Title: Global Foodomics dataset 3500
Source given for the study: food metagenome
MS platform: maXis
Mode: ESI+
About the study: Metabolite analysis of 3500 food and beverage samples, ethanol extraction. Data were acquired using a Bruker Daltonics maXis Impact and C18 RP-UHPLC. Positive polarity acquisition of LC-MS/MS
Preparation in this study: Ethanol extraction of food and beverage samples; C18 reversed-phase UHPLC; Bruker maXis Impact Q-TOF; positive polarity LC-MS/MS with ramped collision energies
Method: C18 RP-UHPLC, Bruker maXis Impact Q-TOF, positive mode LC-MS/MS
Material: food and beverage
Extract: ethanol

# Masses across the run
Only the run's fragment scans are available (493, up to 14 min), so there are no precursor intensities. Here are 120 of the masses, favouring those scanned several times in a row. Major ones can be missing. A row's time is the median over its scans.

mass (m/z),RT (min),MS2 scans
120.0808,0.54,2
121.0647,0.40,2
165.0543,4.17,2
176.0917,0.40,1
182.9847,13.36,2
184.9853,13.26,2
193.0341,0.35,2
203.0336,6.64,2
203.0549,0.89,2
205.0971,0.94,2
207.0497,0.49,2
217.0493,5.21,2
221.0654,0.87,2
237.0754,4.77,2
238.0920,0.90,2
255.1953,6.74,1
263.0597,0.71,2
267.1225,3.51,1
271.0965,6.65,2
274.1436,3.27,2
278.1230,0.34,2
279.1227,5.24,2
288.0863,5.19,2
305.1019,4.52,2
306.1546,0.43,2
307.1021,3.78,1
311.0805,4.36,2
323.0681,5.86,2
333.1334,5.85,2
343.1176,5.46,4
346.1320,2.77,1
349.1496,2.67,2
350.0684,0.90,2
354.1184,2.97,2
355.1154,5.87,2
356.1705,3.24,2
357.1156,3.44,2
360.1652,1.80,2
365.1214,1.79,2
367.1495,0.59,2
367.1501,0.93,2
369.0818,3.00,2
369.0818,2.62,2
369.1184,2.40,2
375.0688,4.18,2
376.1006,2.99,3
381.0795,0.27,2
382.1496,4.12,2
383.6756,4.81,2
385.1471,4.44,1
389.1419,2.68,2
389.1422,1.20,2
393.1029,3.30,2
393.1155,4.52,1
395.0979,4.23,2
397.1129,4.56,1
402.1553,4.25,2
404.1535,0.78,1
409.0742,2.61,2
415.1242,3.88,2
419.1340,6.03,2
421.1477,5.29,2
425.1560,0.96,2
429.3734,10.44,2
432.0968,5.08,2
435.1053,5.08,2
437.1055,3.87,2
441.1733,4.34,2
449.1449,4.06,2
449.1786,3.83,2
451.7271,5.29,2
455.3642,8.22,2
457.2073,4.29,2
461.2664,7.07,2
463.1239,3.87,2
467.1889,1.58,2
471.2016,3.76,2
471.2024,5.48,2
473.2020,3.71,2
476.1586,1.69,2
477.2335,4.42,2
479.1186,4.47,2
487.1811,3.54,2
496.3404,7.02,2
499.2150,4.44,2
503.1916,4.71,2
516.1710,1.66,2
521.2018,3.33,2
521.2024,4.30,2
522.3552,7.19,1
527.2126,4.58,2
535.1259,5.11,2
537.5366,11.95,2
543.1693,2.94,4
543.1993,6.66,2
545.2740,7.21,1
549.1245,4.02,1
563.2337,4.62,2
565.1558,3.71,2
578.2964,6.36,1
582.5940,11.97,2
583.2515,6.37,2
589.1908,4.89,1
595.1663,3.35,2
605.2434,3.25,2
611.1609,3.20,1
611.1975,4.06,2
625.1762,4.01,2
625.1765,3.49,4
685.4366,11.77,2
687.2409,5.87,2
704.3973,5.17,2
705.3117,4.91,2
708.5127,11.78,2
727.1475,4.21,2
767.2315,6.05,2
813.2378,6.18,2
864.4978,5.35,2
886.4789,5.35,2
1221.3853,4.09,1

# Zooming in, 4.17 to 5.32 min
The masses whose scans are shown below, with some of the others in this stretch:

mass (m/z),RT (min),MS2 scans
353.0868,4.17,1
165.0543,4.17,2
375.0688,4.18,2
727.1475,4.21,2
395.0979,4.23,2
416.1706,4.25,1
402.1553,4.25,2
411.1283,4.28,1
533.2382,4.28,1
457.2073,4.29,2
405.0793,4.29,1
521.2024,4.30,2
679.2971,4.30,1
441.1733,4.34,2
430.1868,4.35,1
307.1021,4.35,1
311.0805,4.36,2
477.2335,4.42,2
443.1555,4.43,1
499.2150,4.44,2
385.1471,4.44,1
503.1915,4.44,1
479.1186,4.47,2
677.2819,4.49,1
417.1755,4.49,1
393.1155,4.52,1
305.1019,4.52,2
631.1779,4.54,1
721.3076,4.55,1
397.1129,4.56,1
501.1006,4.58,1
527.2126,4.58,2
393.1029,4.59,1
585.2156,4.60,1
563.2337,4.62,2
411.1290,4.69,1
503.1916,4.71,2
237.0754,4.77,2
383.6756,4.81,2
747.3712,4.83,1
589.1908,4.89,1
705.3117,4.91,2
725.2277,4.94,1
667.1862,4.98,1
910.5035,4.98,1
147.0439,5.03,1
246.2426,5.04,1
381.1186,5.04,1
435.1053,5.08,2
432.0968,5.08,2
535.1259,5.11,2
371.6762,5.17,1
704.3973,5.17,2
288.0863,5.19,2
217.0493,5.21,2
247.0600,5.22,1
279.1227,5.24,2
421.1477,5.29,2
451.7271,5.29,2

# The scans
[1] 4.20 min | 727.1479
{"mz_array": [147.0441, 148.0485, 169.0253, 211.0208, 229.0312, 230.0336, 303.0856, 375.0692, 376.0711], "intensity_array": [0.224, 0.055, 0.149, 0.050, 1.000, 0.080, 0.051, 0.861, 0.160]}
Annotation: Best ion formula, uncertain: C32H32NaO18+. Estimated probability 0.84.
Peaks: 147.0441: C9H7O2+ | 169.0253: C9H6NaO2+ | 211.0208: C7H8NaO6+ | 229.0312: C7H10NaO7+ | 303.0856: C16H15O6+

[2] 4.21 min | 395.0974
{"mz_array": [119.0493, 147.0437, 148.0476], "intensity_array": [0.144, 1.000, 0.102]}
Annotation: Best ion formula, uncertain: C18H19O10+. Estimated probability 0.85.
Peaks: 119.0493: C8H7O+ | 147.0437: C9H7O2+

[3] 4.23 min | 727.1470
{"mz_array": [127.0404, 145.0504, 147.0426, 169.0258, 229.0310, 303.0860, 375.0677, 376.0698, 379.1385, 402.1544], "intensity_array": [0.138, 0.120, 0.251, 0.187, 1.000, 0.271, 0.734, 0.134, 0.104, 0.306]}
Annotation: Best ion formula, uncertain: C32H32NaO18+. Estimated probability 0.84.
Peaks: 169.0258: C9H6NaO2+ | 229.0310: C7H10NaO7+ | 303.0860: C16H15O6+ | 375.0677: C16H16NaO9+ | 379.1385: C19H23O8+

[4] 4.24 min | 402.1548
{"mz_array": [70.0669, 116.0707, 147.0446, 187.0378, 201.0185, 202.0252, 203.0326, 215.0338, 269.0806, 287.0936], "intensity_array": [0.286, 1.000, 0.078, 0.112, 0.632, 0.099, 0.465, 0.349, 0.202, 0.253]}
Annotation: Likely formula C21H23NO7 ([M+H]+, ion C21H24NO7+). Estimated probability 0.93.
Peaks: 116.0707: C5H10NO2+ | 147.0446: C9H7O2+ | 215.0338: C12H7O4+ (loss of C9H17NO3) | 269.0806: C16H13O4+ (loss of C5H11NO3) | 287.0936: C19H13NO2+•

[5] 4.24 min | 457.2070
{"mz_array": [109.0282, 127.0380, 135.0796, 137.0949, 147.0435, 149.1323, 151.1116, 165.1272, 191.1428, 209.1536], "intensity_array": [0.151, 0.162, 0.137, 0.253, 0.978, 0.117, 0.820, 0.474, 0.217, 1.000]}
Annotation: Likely formula C22H32O10 ([M+H]+, ion C22H33O10+). Estimated probability 0.84.
Peaks: 109.0282: C6H5O2+ | 127.0380: C6H7O3+ | 135.0796: C9H11O+ | 147.0435: C9H7O2+ | 149.1323: C11H17+ | 151.1116: C10H15O+ | 165.1272: C11H17O+ | 191.1428: C13H19O+ | 209.1536: C13H21O2+
Chance of each structure for C22H32O10 [M+H]+: CC1=CC(=O)CC(C)(C)C1C=CC(C)OC1OC(COC(=O)CC(=O)O)C(O)C(O)C1O (in silico), p=0.17 | none of these, p=0.83

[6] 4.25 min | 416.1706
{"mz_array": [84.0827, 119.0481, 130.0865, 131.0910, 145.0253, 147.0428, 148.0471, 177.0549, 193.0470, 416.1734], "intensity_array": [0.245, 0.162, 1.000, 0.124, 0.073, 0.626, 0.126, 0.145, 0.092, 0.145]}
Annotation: Best ion formula, uncertain: C22H26NO7+. Estimated probability 0.57.
Peaks: 119.0481: C8H7O+ | 130.0865: C6H12NO2+ | 177.0549: C10H9O3+ | 416.1734: precursor

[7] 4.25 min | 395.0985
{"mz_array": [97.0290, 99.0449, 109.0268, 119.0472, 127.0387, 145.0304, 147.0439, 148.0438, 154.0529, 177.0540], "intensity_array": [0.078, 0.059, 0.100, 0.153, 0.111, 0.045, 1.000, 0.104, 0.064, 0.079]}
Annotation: Best ion formula, uncertain: C18H19O10+. Estimated probability 0.85.
Peaks: 97.0290: C5H5O2+ | 99.0449: C5H7O2+ | 127.0387: C6H7O3+ | 147.0439: C9H7O2+ | 177.0540: C10H9O3+

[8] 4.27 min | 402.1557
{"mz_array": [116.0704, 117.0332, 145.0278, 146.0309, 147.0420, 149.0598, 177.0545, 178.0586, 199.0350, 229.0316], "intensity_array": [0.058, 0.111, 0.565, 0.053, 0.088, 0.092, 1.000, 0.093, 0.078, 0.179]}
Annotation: Composition C21H24NO7+; not identified further. This scan alone may not settle the call. Estimated probability 0.91.
Peaks: 116.0704: C5H10NO2+ | 117.0332: C8H5O+ | 145.0278: C9H5O2+ | 149.0598: C9H9O2+ | 177.0545: C10H9O3+

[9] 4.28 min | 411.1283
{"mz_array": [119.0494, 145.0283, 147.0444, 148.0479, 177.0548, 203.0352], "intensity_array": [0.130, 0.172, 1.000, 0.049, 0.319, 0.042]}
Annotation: Best ion formula, uncertain: C19H23O10+. Estimated probability 0.80.
Peaks: 119.0494: C8H7O+ | 145.0283: C9H5O2+ | 147.0444: C9H7O2+ | 177.0548: C10H9O3+

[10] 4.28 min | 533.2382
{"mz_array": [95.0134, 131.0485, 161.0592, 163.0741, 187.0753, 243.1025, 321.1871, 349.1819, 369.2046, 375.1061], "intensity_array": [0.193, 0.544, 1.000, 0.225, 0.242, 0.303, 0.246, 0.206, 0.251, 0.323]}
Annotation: Tentatively Nomilinic acid, CC(=O)OC(CC(=O)O)C1(C)C(C(C)(C)O)CC(=O)C2(C)C1CCC1(C)C(c3ccoc3)OC(=O)C3OC312 or a related isomer (C28H36O10, [M+H]+). Estimated probability 0.50.
Peaks: 95.0134: C5H3O2+ | 131.0485: C9H7O+ | 161.0592: C10H9O2+ | 187.0753: C12H11O2+ | 243.1025: C15H15O3+ | 369.2046: C23H29O4+ (loss of C5H8O6) | 375.1061: C19H19O8+ (loss of C9H18O2)
Chance of each structure for C28H36O10 [M+H]+: Nomilinic acid, CC(=O)OC(CC(=O)O)C1(C)C(C(C)(C)O)CC(=O)C2(C)C1CCC1(C)C(c3ccoc3)OC(=O)C3OC312, p=0.45 | CC(=O)OC(C)(C)C1C(=O)CC2(C)C(CCC3(C)C(c4ccoc4)OC(=O)C4OC432)C1(C)C(O)CC(=O)O, p=0.06 | CC(=O)OC1CC2C(C)(C)OC(=O)CC(O)C2(C)C2C(O)CC3(C)C(c4ccoc4)OC(=O)C4OC43C12C, p=0.05 | none of these, p=0.44

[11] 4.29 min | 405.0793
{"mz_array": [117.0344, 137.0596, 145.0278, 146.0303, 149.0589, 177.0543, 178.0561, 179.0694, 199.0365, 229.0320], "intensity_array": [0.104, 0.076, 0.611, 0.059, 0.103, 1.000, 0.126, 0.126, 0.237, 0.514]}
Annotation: Likely formula C17H18O10 ([M+Na]+, ion C17H18NaO10+). Estimated probability 0.96.
Peaks: 137.0596: C8H9O2+ | 145.0278: C9H5O2+ | 149.0589: C9H9O2+ | 177.0543: C10H9O3+ | 179.0694: C10H11O3+ | 199.0365: C10H8NaO3+ | 229.0320: C7H10NaO7+ (loss of C10H8O3)
Chance of each structure for C17H18O10 [M+Na]+: COC(=O)C(O)C1OC(=O)C(O)C1OC(=O)C=Cc1ccc(O)c(OC)c1, p=0.21 | COC(=O)C(CC(=O)O)C(OC(=O)C=Cc1ccc(O)c(OC)c1)C(=O)O (in silico), p=0.09 | COC(=O)C(OC(=O)C=Cc1ccc(O)c(OC)c1)C(CC(=O)O)C(=O)O (in silico), p=0.03 | none of these, p=0.67

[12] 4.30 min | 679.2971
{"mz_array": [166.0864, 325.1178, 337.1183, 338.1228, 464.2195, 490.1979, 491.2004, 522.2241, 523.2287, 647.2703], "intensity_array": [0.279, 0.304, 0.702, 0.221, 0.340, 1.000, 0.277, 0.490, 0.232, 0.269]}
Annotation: [M+H]+ of C35H42N4O10; best candidate, uncertain: Hv-NCC-1, COC(=O)C1C(=O)c2c([nH]c(Cc3[nH]c(C=O)c(C)c3CCO)c2C)C1c1[nH]c(CC2NC(=O)C(C(O)CO)=C2C)c(C)c1CCC(=O)O. Estimated probability 0.68. Likely class: Tetrapyrroles and derivatives.
Peaks: 166.0864: C9H12NO2+ | 325.1178: C18H17N2O4+ | 337.1183: C19H17N2O4+ | 490.1979: C27H28N3O6+ (loss of C8H15NO4) | 522.2241: C28H32N3O7+ (loss of C7H11NO3) | 647.2703: C34H39N4O9+ (loss of CH4O)
Chance of each structure for C35H42N4O10 [M+H]+: Hv-NCC-1, COC(=O)C1C(=O)c2c([nH]c(Cc3[nH]c(C=O)c(C)c3CCO)c2C)C1c1[nH]c(CC2NC(=O)C(C(O)CO)=C2C)c(C)c1CCC(=O)O, p=0.68 | none of these, p=0.32

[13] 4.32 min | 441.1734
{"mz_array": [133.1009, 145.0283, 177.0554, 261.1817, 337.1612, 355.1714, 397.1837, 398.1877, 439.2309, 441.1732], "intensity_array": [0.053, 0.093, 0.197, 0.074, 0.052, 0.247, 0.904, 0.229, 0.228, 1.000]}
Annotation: Likely formula C19H30O10 ([M+Na]+, ion C19H30NaO10+). Estimated probability 0.89.
Peaks: 133.1009: C10H13+ | 145.0283: C9H5O2+ | 177.0554: C10H9O3+ | 261.1817: C15H26NaO2+ (loss of C4H4O8) | 337.1612: C16H26NaO6+ (loss of C3H4O4) | 355.1714: C16H28NaO7+ (loss of C3H2O3) | 397.1837: C18H30NaO8+ (loss of CO2) | 441.1732: precursor

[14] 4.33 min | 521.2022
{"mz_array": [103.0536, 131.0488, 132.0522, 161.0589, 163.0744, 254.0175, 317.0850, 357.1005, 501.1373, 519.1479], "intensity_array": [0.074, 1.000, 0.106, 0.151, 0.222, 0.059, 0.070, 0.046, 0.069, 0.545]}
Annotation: Composition C26H33O11+; not identified further. This scan alone may not settle the call. Estimated probability 0.96.
Peaks: 103.0536: C8H7+ | 131.0488: C9H7O+ | 161.0589: C10H9O2+ | 163.0744: C10H11O2+ | 317.0850: C13H17O9+

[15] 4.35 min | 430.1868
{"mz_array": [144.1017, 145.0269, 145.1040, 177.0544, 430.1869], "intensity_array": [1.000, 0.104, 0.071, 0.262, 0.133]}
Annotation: Best ion formula, uncertain: C23H28NO7+. This ion alone may not settle the call. Estimated probability 0.55.
Peaks: 177.0544: C10H9O3+ | 430.1869: precursor

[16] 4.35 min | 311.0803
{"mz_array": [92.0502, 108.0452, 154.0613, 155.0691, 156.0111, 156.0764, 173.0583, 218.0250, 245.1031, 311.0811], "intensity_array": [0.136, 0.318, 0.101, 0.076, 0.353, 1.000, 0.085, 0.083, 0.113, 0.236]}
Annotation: [M+H]+ of C12H14N4O4S, probably Sulfadimethoxine, COc1cc(NS(=O)(=O)c2ccc(N)cc2)nc(OC)n1. Estimated probability 0.79. Likely class: Benzene and substituted derivatives.
Peaks: 92.0502: C6H6N+ (piece *c1ccc(N)cc1) | 108.0452: C6H6NO+ | 154.0613: C6H8N3O2+ (piece *Nc1cc(OC)nc(OC)n1) | 156.0111: C6H6NO2S+ (piece *S(=O)(=O)c1ccc(N)cc1) | 156.0764: C6H10N3O2+ (piece *Nc1cc(OC)nc(OC)n1) | 245.1031: C12H13N4O2+ (loss of H2O2S) | 311.0811: precursor
Chance of each structure for C12H14N4O4S [M+H]+: Sulfadimethoxine, COc1cc(NS(=O)(=O)c2ccc(N)cc2)nc(OC)n1, p=0.79 | sulphamoprine, COc1cc(OC)nc(NS(=O)(=O)c2ccc(N)cc2)n1, p=0.09 | Sulfadoxine, COc1ncnc(NS(=O)(=O)c2ccc(N)cc2)c1OC, p=0.05 | none of these, p=0.07

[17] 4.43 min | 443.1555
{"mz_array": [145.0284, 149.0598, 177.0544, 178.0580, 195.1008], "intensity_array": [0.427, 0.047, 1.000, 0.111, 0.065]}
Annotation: Best ion formula, uncertain: C20H27O11+. Estimated probability 0.73.
Peaks: 145.0284: C9H5O2+ | 149.0598: C9H9O2+ | 177.0544: C10H9O3+ | 195.1008: C11H15O3+
Chance of each structure for C20H26O11 [M+H]+: COc1cc(C=CC(=O)OCC2OC(OC(C)(C)C(=O)O)C(O)C(O)C2O)ccc1O, p=0.16 | none of these, p=0.84

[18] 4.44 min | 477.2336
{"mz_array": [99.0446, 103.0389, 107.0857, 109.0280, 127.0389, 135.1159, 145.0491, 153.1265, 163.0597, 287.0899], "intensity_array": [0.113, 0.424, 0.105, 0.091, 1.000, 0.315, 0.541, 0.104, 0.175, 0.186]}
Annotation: Likely formula C22H36O11 ([M+H]+, ion C22H37O11+). Estimated probability 0.83.
Peaks: 99.0446: C5H7O2+ | 103.0389: C4H7O3+ | 107.0857: C8H11+ | 109.0280: C6H5O2+ | 127.0389: C6H7O3+ | 135.1159: C10H15+ | 145.0491: C6H9O4+ | 153.1265: C10H17O+ | 163.0597: C6H11O5+

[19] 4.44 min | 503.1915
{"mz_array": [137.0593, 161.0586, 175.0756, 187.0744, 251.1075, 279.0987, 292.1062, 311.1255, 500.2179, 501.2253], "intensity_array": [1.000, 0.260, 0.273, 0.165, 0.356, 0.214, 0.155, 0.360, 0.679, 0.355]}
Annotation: Tentatively Dehydrodiconiferyl alcohol 4-O-beta-D-glucopyranoside, COc1cc(C2Oc3c(OC)cc(C=CCO)cc3C2CO)ccc1OC1OC(CO)C(O)C(O)C1O or a related isomer (C26H32O11, [M+H-H2O]+). Estimated probability 0.59. Likely class: 2-arylbenzofuran flavonoids. This scan alone may not settle the call.
Peaks: 137.0593: C8H9O2+ | 161.0586: C10H9O2+ | 175.0756: C11H11O2+ | 187.0744: C12H11O2+ | 251.1075: C17H15O2+

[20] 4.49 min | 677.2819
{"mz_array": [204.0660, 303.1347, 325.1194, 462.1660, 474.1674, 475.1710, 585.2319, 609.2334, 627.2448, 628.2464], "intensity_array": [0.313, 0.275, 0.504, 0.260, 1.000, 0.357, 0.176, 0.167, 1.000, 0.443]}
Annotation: Likely formula C35H40N4O10 ([M+H]+, ion C35H41N4O10+). Estimated probability 0.99. Likely class: Tetrapyrroles and derivatives.
Peaks: 204.0660: C11H10NO3+ | 303.1347: C16H19N2O4+ | 325.1194: C18H17N2O4+ | 462.1660: C25H24N3O6+ | 585.2319: C32H33N4O7+ (loss of C3H8O3) | 609.2334: C34H33N4O7+ | 627.2448: C34H35N4O8+
Chance of each structure for C35H40N4O10 [M+H]+: Ep-PxB-3, COC(=O)C1C(=O)c2c([nH]c(Cc3[nH]c(C=O)c(C)c3CCO)c2C)C1c1[nH]c(C=C2NC(=O)C(C(O)CO)=C2C)c(C)c1CCC(=O)O (in silico), p=0.11 | none of these, p=0.89

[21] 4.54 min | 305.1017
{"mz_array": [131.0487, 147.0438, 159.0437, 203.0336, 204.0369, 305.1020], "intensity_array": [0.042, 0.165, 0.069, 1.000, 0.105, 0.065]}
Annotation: C16H16O6, seen as [M+H]+. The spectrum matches Oxypeucedanin, CC(C)(O)C(O)COc1c2ccoc2cc2oc(=O)ccc12 (MSI level 2).
Peaks: 131.0487: C9H7O+ (loss of C7H10O5) | 147.0438: C9H7O2+ (loss of C7H10O4) | 159.0437: C10H7O2+ (loss of C6H10O4) | 203.0336: C11H7O4+ (piece *Oc1c2ccoc2cc2oc(=O)ccc12) | 305.1020: precursor

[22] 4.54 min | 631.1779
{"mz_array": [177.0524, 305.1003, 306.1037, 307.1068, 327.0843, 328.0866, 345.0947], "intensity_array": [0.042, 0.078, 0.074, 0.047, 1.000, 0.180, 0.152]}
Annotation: Appears at about the same time as scan 21, and the two masses fit one molecule, C16H16O6, as [M+H]+ there and [2M+Na]+ here. That would make the ion C32H32NaO12+.
Peaks: 177.0524: C8H10NaO3+ | 327.0843: C16H16NaO6+ | 345.0947: C16H18NaO7+

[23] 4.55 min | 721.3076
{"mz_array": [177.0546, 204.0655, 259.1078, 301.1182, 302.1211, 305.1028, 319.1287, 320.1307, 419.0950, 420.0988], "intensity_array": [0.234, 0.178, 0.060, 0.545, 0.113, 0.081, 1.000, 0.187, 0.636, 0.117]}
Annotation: Formula candidates: C37H45N4O11+ 0.12.

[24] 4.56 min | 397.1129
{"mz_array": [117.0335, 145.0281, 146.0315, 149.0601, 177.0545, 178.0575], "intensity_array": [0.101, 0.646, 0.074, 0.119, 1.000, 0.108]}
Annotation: Best ion formula, uncertain: C18H21O10+. Estimated probability 0.86. Likely class: Cinnamic acids and derivatives.
Peaks: 117.0335: C8H5O+ | 145.0281: C9H5O2+ | 149.0601: C9H9O2+ | 177.0545: C10H9O3+

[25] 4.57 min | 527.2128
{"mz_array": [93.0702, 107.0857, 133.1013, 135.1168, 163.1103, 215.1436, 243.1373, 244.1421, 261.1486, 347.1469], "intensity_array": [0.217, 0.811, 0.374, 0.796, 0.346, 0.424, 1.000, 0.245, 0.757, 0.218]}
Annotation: Best ion formula, uncertain: C25H35O12+. Estimated probability 0.70.
Peaks: 93.0702: C7H9+ | 107.0857: C8H11+ | 133.1013: C10H13+ | 135.1168: C10H15+ | 215.1436: C15H19O+ | 243.1373: C16H19O2+ | 261.1486: C16H21O3+

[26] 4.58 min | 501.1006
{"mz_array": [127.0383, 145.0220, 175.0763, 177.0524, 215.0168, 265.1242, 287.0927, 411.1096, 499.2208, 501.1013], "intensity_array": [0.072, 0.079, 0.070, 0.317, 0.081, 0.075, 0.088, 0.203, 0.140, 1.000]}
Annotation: Composition C22H22NaO12+; not identified further. This ion alone may not settle the call.

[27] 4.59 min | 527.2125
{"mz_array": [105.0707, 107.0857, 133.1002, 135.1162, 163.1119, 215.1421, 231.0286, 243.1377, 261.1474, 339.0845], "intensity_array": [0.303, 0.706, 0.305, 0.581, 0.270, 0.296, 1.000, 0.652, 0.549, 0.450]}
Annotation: Best ion formula, uncertain: C25H35O12+. Estimated probability 0.70.
Peaks: 105.0707: C8H9+ | 107.0857: C8H11+ | 133.1002: C10H13+ | 135.1162: C10H15+ | 163.1119: C11H15O+ | 215.1421: C15H19O+ | 231.0286: C12H7O5+ | 243.1377: C16H19O2+ | 261.1474: C16H21O3+

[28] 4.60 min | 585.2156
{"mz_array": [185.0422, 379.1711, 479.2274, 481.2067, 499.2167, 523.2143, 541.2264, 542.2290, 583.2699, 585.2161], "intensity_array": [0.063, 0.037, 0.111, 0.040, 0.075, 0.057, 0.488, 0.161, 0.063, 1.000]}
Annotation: Likely formula C25H38O14 ([M+Na]+, ion C25H38NaO14+). Estimated probability 0.98.
Peaks: 185.0422: C6H10NaO5+ | 379.1711: C18H28NaO7+ | 481.2067: C24H33O10+ | 523.2143: C24H36NaO11+ (loss of CH2O3) | 541.2264: C24H38NaO12+ (loss of CO2)

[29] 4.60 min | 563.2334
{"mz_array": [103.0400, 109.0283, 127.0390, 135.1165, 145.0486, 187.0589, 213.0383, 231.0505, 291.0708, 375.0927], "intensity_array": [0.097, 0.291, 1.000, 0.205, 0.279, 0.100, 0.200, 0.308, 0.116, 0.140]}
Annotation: Comes out with scan 28, and together they fit one molecule, C25H38O14, as [M+Na]+ there and [M+H]+ here. That would make the ion C25H39O14+.
Peaks: 109.0283: C6H5O2+ | 127.0390: C6H7O3+ | 135.1165: C10H15+ | 145.0486: C6H9O4+ | 213.0383: C9H9O6+ | 231.0505: C9H11O7+ | 291.0708: C11H15O9+ | 375.0927: C15H19O11+ (loss of C10H20O3)

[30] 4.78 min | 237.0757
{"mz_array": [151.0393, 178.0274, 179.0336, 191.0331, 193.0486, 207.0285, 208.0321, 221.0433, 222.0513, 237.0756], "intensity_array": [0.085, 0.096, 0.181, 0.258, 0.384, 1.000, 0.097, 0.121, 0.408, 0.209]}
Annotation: Likely formula C12H12O5 ([M+H]+, ion C12H13O5+). Estimated probability 1.00. Likely class: Coumarins and derivatives.
Peaks: 151.0393: C8H7O3+ (loss of C4H6O2) | 179.0336: C9H7O4+ (loss of C3H6O) | 191.0331: C10H7O4+ (loss of C2H6O) | 193.0486: C10H9O4+ (loss of C2H4O) | 207.0285: C10H7O5+ (loss of C2H6) | 221.0433: C11H9O5+ (loss of CH4) | 222.0513: C11H10O5+• | 237.0756: precursor
Chance of each structure for C12H12O5 [M+H]+: 5,7,8-Trimethoxycoumarin, COc1cc(OC)c2ccc(=O)oc2c1OC, p=0.26 | 5,6,7-Trimethoxycoumarin, COc1cc2oc(=O)ccc2c(OC)c1OC, p=0.14 | 5,6,7-trimethoxyisochromen-1-one, COc1cc2c(=O)occc2c(OC)c1OC, p=0.03 | none of these, p=0.57

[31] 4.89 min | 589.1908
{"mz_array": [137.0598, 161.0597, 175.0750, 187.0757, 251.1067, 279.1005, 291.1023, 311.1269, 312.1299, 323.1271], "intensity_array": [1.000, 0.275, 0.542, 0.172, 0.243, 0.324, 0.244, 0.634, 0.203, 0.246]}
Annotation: Composition C29H33O13+; not identified further. Estimated probability 0.99.
Peaks: 137.0598: C8H9O2+ | 161.0597: C10H9O2+ | 175.0750: C11H11O2+ | 187.0757: C12H11O2+ | 251.1067: C17H15O2+ | 279.1005: C18H15O3+ | 291.1023: C19H15O3+ | 311.1269: C19H19O4+ | 323.1271: C20H19O4+

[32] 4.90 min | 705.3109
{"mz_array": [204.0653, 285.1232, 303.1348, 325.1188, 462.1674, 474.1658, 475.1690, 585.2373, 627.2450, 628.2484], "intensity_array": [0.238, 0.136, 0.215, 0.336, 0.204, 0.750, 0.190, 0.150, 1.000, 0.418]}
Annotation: Likely formula C37H44N4O10 ([M+H]+, ion C37H45N4O10+). Estimated probability 0.84.
Peaks: 204.0653: C11H10NO3+ | 285.1232: C16H17N2O3+ | 303.1348: C16H19N2O4+ | 325.1188: C18H17N2O4+ | 474.1658: C26H24N3O6+ | 585.2373: C34H35NO8+• | 627.2450: C34H35N4O8+
Chance of each structure for C37H44N4O10 [M+H]+: COC(=O)C1C(=O)c2c([nH]c(Cc3[nH]c(C=O)c(C)c3CCO)c2C)C1c1[nH]c(CC2NC(=O)C(CCOC(C)=O)=C2C)c(C)c1CCC(=O)O (in silico), p=0.11 | none of these, p=0.89

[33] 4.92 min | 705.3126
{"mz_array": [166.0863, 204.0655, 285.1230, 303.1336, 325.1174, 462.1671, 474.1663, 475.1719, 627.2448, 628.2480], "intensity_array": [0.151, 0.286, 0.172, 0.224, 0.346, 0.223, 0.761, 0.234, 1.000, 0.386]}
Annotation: Likely formula C37H44N4O10 ([M+H]+, ion C37H45N4O10+). Estimated probability 0.84.
Peaks: 166.0863: C9H12NO2+ | 204.0655: C11H10NO3+ | 285.1230: C16H17N2O3+ | 303.1336: C16H19N2O4+ | 325.1174: C18H17N2O4+ | 474.1663: C26H24N3O6+ | 627.2448: C34H35N4O8+
Chance of each structure for C37H44N4O10 [M+H]+: COC(=O)C1C(=O)c2c([nH]c(Cc3[nH]c(C=O)c(C)c3CCO)c2C)C1c1[nH]c(CC2NC(=O)C(CCOC(C)=O)=C2C)c(C)c1CCC(=O)O (in silico), p=0.11 | none of these, p=0.89

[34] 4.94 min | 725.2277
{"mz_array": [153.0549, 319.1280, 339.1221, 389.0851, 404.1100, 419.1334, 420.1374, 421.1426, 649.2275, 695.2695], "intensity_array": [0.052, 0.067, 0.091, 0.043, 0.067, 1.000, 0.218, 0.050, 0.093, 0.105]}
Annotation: Likely formula C33H40O18 ([M+H]+, ion C33H41O18+). Estimated probability 0.81. Likely class: Flavonoids.
Peaks: 153.0549: C8H9O3+ | 339.1221: C20H19O5+ | 389.0851: C19H17O9+ | 419.1334: C21H23O9+
Chance of each structure for C33H40O18 [M+H]+: Natsudaidain 3-(4-O-3-hydroxy-3-methylglutaroylglucoside), COc1ccc(-c2oc3c(OC)c(OC)c(OC)c(OC)c3c(=O)c2OC2OC(CO)C(OC(=O)CC(C)(O)CC(=O)O)C(O)C2O)cc1OC, p=0.08 | COc1ccc(-c2oc3c(OC)c(OC)c(OC)c(OC)c3c(=O)c2OC2OC(COC(=O)CC(C)(O)CC(=O)O)C(O)C(O)C2O)cc1OC, p=0.05 | none of these, p=0.87

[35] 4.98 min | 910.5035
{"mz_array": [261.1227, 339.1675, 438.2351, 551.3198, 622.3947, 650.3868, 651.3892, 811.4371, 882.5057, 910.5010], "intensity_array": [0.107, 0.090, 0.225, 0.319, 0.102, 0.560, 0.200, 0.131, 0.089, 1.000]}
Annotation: Mass differences fit CO to 882.5057.

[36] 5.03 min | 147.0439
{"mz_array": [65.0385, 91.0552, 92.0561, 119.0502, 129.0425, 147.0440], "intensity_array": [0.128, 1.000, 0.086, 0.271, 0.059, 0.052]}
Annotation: Best ion formula, uncertain: C9H7O2+. Possibly formed in the source.

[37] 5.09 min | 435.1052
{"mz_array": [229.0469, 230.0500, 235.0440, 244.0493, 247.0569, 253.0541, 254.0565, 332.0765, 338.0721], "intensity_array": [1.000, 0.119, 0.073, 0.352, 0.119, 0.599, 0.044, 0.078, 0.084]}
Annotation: Composition C22H20NaO8+; not identified further. Estimated probability 0.99.
Peaks: 229.0469: C11H10NaO4+ | 235.0440: C8H11O8+ | 244.0493: C15H9NaO2+• | 247.0569: C11H12NaO5+ (loss of C11H8O3)

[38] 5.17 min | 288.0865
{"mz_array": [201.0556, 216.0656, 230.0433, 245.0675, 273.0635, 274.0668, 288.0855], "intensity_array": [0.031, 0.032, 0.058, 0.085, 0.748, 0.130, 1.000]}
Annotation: Tentatively Isopimpinellin, COc1c2ccoc2c(OC)c2oc(=O)ccc12 or a related isomer (C13H10O5, [M+CH3CN+H]+). This ion alone may not settle the call. Estimated probability 0.53.
Peaks: 216.0656: C12H10NO3+ (loss of C3H4O2) | 245.0675: C13H11NO4+• | 273.0635: C14H11NO5+• | 288.0855: precursor

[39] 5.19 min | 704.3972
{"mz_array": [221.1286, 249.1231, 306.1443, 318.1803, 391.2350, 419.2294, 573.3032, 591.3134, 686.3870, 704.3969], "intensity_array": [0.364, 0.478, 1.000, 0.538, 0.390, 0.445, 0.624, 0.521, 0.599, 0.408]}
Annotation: Likely formula C34H53N7O9 ([M+H]+, ion C34H54N7O9+). Estimated probability 0.99.
Peaks: 221.1286: C12H17N2O2+ | 249.1231: C13H17N2O3+ | 306.1443: C15H20N3O4+ | 318.1803: C17H24N3O3+ | 419.2294: C21H31N4O5+ | 591.3134: C28H43N6O8+ (loss of C6H11NO) | 686.3870: C34H52N7O8+ (loss of H2O) | 704.3969: precursor

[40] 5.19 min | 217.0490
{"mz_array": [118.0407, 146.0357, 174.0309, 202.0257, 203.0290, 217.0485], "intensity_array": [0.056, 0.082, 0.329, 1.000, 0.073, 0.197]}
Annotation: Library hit: Bergapten; C12H8O4; [M+H]+; COc1c2ccoc2cc2oc(=O)ccc12. The spectrum does not separate it from Isobergaptene (COc1cc2occc2c2oc(=O)ccc12). Compound class: Phenylpropanoids and polyketides > Coumarins and derivatives.
Peaks: 174.0309: C10H6O3+• | 202.0257: C11H6O4+• | 217.0485: precursor

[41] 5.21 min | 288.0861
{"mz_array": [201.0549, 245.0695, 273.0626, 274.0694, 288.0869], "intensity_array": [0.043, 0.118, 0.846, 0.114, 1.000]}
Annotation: Likely formula C15H13NO5 ([M+H]+, ion C15H14NO5+). Estimated probability 0.97.
Peaks: 201.0549: C12H9O3+ (loss of C3H5NO2) | 273.0626: C14H11NO5+• | 288.0869: precursor

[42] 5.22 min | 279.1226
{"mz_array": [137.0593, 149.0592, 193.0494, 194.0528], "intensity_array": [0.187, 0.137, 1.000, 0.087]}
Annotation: Composition C15H19O5+; not identified further. Estimated probability 1.00.
Peaks: 137.0593: C8H9O2+ (loss of C7H10O3) | 149.0592: C9H9O2+ (loss of C6H10O3) | 193.0494: C10H9O4+ (loss of C5H10O)

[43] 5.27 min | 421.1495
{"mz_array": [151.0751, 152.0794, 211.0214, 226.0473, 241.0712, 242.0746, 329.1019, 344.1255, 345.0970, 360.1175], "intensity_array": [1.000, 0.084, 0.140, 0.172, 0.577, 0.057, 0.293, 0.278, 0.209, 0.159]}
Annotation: Composition C21H25O9+; not identified further. Estimated probability 0.97.
Peaks: 151.0751: C9H11O2+ | 226.0473: C10H10O6+• | 241.0712: C11H13O6+ (loss of C10H12O3) | 329.1019: C18H17O6+ (loss of C3H8O3) | 344.1255: C19H20O6+• | 345.0970: C18H17O7+ (loss of C3H8O2)

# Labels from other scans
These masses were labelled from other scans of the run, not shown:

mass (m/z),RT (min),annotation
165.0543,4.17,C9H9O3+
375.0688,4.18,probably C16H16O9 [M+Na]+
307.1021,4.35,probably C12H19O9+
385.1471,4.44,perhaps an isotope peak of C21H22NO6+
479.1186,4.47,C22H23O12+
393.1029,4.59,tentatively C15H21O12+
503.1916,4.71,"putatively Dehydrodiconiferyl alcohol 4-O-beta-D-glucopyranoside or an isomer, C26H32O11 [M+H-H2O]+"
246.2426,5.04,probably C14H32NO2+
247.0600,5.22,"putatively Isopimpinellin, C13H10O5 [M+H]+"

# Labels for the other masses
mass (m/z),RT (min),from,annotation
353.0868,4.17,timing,probably [M+H]+ of the molecule that gives 375.0688 (C16H16O9)
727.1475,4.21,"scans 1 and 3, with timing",probably [2M+Na]+ of the molecule that gives 375.0688 (C16H16O9)
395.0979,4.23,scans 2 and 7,tentatively C18H19O10+
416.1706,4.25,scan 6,tentatively C22H26NO7+
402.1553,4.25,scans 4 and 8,probably C21H23NO7 [M+H]+
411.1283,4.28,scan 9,tentatively C19H23O10+
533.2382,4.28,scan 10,"tentatively Nomilinic acid or an isomer, C28H36O10 [M+H]+"
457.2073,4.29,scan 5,probably C22H32O10 [M+H]+
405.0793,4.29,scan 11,probably C17H18O10 [M+Na]+
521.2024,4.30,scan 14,probably C26H33O11+
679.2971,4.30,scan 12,"tentatively Hv-NCC-1, C35H42N4O10 [M+H]+"
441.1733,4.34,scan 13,probably C19H30O10 [M+Na]+
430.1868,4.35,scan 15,tentatively C23H28NO7+
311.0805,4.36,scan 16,"likely Sulfadimethoxine, C12H14N4O4S [M+H]+, often an added standard"
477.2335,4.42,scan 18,probably C22H36O11 [M+H]+
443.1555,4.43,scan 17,tentatively C20H27O11+
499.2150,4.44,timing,probably [M+Na]+ of the molecule that gives 477.2335 (C22H36O11)
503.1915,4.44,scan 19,"tentatively Dehydrodiconiferyl alcohol 4-O-beta-D-glucopyranoside or an isomer, C26H32O11 [M+H-H2O]+"
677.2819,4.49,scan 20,probably C35H40N4O10 [M+H]+
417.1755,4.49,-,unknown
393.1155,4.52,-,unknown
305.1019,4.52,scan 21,"putatively Oxypeucedanin, C16H16O6 [M+H]+"
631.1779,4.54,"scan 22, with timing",probably [2M+Na]+ of the molecule that gives 305.1019 (putatively Oxypeucedanin)
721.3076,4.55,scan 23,unknown
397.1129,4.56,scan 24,tentatively C18H21O10+
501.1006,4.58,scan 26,probably C22H22NaO12+
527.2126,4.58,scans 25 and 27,tentatively C25H35O12+
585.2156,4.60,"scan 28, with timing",probably [M+Na]+ of the molecule that gives 563.2337 (C25H38O14)
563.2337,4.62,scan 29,probably C25H38O14 [M+H]+
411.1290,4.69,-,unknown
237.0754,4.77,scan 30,probably C12H12O5 [M+H]+
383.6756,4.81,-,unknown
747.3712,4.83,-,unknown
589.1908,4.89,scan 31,C29H33O13+
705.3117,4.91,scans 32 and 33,probably C37H44N4O10 [M+H]+
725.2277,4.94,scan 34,probably C33H40O18 [M+H]+
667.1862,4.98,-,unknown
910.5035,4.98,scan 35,unknown
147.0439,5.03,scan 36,tentatively C9H7O2+
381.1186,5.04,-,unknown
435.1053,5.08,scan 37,C22H20NaO8+
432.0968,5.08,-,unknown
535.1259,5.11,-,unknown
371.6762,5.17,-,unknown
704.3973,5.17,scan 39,probably C34H53N7O9 [M+H]+
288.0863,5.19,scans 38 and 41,"tentatively Isopimpinellin or an isomer, C13H10O5 [M+CH3CN+H]+"
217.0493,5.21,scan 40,"putatively Bergapten or an isomer, C12H8O4 [M+H]+"
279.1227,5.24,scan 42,C15H19O5+
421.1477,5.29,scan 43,C21H25O9+
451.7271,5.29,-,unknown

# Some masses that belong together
- At 4.18 min, 3 masses probably come from one molecule, C16H16O9: 375.0688 [M+Na]+, 353.0868 [M+H]+ and 727.1475 [2M+Na]+.
- At 4.42 min, 2 masses probably come from one molecule, C22H36O11: 477.2335 [M+H]+ and 499.2150 [M+Na]+.
- At 4.52 min, 2 masses probably come from one molecule, putatively Oxypeucedanin (C16H16O6): 305.1019 [M+H]+ and 631.1779 [2M+Na]+.
- At 4.62 min, 2 masses probably come from one molecule, C25H38O14: 563.2337 [M+H]+ and 585.2156 [M+Na]+.